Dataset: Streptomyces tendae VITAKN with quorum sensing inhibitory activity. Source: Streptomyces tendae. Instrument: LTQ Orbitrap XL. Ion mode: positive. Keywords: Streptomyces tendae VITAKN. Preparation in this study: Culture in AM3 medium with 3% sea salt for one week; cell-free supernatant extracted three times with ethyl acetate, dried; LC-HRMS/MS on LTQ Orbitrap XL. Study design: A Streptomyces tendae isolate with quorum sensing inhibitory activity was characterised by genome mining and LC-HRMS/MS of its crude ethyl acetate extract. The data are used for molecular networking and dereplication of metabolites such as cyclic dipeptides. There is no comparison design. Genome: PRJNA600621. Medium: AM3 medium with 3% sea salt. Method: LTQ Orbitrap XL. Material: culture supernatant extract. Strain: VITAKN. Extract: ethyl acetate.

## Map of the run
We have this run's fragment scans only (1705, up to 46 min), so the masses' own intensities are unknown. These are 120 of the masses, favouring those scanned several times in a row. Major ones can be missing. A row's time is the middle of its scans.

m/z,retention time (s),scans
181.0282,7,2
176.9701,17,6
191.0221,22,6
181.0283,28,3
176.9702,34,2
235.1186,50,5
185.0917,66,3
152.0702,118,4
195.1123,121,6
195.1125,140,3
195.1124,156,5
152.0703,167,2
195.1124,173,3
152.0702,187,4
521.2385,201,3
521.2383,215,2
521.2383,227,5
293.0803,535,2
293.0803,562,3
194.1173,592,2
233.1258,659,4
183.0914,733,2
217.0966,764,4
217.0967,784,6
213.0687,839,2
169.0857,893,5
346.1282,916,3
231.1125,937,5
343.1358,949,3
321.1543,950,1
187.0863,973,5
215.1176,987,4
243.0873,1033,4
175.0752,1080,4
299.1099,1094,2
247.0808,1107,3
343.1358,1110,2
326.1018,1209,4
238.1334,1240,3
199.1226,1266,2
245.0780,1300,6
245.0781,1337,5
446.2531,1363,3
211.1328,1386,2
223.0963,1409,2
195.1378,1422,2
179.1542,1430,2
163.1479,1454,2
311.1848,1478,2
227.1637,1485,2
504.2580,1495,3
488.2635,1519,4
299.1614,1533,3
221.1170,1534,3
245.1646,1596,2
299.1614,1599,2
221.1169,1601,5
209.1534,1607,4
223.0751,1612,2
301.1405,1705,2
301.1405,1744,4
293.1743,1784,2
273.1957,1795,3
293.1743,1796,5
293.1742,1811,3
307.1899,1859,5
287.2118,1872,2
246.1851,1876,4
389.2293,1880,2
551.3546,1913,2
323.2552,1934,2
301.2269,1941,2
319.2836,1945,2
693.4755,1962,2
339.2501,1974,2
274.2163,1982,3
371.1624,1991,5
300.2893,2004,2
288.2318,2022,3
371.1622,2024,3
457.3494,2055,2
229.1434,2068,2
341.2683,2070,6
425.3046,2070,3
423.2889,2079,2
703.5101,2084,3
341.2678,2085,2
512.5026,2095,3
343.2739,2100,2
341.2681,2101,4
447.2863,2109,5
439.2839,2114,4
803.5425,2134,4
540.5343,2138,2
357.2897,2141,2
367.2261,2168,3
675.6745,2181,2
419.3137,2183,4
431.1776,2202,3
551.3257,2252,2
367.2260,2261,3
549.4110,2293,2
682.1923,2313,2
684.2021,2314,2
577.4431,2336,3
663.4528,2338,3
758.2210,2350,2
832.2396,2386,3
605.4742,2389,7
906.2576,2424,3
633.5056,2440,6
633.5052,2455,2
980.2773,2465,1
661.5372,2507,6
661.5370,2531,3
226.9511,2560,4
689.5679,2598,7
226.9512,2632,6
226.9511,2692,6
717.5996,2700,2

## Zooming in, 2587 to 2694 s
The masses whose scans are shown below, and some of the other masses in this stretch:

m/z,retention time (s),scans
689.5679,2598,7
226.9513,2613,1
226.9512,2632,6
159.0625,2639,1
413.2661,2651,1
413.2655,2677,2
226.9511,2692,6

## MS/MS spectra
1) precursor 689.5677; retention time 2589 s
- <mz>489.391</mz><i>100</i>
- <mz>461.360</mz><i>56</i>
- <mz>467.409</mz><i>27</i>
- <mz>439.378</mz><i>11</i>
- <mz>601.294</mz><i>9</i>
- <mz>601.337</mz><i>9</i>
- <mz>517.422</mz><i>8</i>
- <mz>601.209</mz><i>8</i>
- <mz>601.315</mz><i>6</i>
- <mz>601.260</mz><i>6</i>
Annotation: C41H78NaO6+; most likely C41H78O6 as [M+Na]+. No structure assigned. Estimated probability 0.89. Likely class: Glycerolipids.
Annotated peaks:
- 517.422 = C31H58NaO4+
- 489.391 = C29H54NaO4+
- 467.409 = C29H55O4+
- 461.360 = C27H50NaO4+
- 439.378 = C27H51O4+

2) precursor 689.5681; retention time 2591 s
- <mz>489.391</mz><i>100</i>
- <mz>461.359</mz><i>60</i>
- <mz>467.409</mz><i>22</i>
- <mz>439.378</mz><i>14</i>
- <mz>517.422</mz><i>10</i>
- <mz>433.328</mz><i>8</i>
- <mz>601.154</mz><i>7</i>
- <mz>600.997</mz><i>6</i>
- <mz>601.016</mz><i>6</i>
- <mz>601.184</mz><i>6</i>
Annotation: C41H78NaO6+; most likely C41H78O6 as [M+Na]+. No structure assigned. Estimated probability 0.90. Likely class: Glycerolipids.
Annotated peaks:
- 517.422 = C31H58NaO4+
- 489.391 = C29H54NaO4+
- 467.409 = C29H55O4+
- 461.359 = C27H50NaO4+
- 439.378 = C27H51O4+
- 433.328 = C25H46NaO4+

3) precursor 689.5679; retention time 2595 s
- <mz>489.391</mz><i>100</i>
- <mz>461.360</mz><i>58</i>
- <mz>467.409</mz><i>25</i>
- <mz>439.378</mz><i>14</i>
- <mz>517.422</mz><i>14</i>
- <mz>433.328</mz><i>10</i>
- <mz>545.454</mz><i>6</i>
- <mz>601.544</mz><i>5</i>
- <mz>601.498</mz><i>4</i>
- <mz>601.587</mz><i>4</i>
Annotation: C41H78NaO6+; most likely C41H78O6 as [M+Na]+. No structure assigned. Estimated probability 0.92. Likely class: Glycerolipids.
Annotated peaks:
- 601.587 = C39H78NaO2+ loss of C2O4
- 545.454 = C33H62NaO4+
- 517.422 = C31H58NaO4+
- 489.391 = C29H54NaO4+
- 467.409 = C29H55O4+
- 461.360 = C27H50NaO4+
- 439.378 = C27H51O4+
- 433.328 = C25H46NaO4+

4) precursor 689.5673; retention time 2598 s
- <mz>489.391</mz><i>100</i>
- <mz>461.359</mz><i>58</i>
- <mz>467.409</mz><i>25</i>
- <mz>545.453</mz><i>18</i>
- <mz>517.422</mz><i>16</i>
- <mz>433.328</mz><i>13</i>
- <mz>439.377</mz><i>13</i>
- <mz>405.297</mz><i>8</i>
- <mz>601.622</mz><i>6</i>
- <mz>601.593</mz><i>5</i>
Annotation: C41H78NaO6+; most likely C41H78O6 as [M+Na]+. No structure assigned. Estimated probability 0.91. Likely class: Glycerolipids.
Annotated peaks:
- 545.453 = C33H62NaO4+
- 517.422 = C31H58NaO4+
- 489.391 = C29H54NaO4+
- 467.409 = C29H55O4+
- 461.359 = C27H50NaO4+
- 439.377 = C27H51O4+
- 433.328 = C25H46NaO4+
- 405.297 = C23H42NaO4+

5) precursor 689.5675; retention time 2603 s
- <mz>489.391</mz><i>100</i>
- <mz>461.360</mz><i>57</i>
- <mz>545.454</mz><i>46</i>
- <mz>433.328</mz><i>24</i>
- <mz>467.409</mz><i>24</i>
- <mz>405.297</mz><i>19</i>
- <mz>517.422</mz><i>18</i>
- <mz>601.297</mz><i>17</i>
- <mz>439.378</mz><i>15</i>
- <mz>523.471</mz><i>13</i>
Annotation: C41H78NaO6+; most likely C41H78O6 as [M+Na]+. No structure assigned. Estimated probability 0.90. Likely class: Glycerolipids.
Annotated peaks:
- 545.454 = C33H62NaO4+
- 523.471 = C33H63O4+
- 517.422 = C31H58NaO4+
- 489.391 = C29H54NaO4+
- 467.409 = C29H55O4+
- 461.360 = C27H50NaO4+
- 439.378 = C27H51O4+
- 433.328 = C25H46NaO4+
- 405.297 = C23H42NaO4+

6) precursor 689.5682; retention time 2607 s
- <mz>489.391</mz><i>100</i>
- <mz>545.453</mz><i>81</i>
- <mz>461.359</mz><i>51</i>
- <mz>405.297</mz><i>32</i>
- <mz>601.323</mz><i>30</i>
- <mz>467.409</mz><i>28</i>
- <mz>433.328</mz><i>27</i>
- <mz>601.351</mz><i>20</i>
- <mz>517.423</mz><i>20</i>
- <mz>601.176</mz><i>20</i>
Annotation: C41H78NaO6+; most likely C41H78O6 as [M+Na]+. No structure assigned. Estimated probability 0.87. Likely class: Glycerolipids.
Annotated peaks:
- 545.453 = C33H62NaO4+
- 517.423 = C31H58NaO4+
- 489.391 = C29H54NaO4+
- 467.409 = C29H55O4+
- 461.359 = C27H50NaO4+
- 433.328 = C25H46NaO4+
- 405.297 = C23H42NaO4+

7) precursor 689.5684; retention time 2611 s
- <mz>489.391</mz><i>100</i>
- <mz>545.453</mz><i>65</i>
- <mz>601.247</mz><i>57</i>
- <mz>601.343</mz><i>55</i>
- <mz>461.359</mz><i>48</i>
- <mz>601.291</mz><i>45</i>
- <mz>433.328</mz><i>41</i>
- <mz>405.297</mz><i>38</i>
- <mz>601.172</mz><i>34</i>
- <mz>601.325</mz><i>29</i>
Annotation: Ion formula C41H78NaO6+; adduct and structure open. A better scan would help confirm this. Some main peaks are unassigned, so the spectrum may be mixed.

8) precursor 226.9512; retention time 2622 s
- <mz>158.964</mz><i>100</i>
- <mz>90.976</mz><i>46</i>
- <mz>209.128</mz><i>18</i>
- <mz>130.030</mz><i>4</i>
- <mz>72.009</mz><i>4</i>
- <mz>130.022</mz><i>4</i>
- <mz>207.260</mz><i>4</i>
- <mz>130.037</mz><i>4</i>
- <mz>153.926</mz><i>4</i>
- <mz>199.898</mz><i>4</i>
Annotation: Likely salt cluster ion. Estimated probability 0.65.

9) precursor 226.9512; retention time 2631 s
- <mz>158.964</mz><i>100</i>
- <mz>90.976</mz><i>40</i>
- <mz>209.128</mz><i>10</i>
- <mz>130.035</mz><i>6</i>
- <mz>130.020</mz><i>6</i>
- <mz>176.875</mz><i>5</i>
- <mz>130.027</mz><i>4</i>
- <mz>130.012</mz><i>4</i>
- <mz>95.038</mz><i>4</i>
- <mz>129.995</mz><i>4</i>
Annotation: Likely salt cluster ion. Estimated probability 0.65.

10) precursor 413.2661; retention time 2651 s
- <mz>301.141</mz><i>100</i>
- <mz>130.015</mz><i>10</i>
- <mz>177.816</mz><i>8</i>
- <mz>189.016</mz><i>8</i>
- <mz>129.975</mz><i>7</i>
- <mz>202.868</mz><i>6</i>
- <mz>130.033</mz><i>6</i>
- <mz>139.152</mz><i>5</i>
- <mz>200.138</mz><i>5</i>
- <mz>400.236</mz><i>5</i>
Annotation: Tentatively Diisooctyl phthalate, CC(C)CCCCCOC(=O)c1ccccc1C(=O)OCCCCCC(C)C or a related isomer (C24H38O4, [M+Na]+). Estimated probability 0.63.
Annotated peaks:
- 301.141 = C16H22NaO4+
- 189.016 = C8H6NaO4+

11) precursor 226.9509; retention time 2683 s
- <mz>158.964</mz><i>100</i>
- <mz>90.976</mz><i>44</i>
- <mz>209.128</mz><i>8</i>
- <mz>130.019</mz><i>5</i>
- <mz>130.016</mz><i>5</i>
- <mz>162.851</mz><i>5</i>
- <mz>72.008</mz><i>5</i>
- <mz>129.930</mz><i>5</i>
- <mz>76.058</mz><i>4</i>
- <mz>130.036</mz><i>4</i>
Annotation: Likely salt cluster ion. Estimated probability 0.65.

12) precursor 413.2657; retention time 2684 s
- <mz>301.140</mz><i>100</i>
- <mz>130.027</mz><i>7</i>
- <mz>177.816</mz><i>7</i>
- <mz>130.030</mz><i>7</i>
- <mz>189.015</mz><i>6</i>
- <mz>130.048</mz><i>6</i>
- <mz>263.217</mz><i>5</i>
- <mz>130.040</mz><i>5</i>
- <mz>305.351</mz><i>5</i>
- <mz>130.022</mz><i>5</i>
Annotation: Tentatively Dioctyl Phthalate, CCCCCCCCOC(=O)c1ccccc1C(=O)OCCCCCCCC or a related isomer (C24H38O4, [M+Na]+). Estimated probability 0.57.
Annotated peaks:
- 301.140 = C16H22NaO4+
- 189.015 = C8H6NaO4+

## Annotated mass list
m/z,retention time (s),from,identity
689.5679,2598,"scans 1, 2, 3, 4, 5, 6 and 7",probably C41H78O6 [M+Na]+
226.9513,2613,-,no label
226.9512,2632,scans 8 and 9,probably a salt cluster ion
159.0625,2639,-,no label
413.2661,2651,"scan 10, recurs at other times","tentatively Diisooctyl phthalate or an isomer, C24H38O4 [M+Na]+, usually a lab contaminant (perhaps background, or a peak's tail)"
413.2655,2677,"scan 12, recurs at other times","tentatively Dioctyl Phthalate or an isomer, C24H38O4 [M+Na]+, usually a lab contaminant (perhaps background, or a peak's tail)"
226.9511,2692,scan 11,probably a salt cluster ion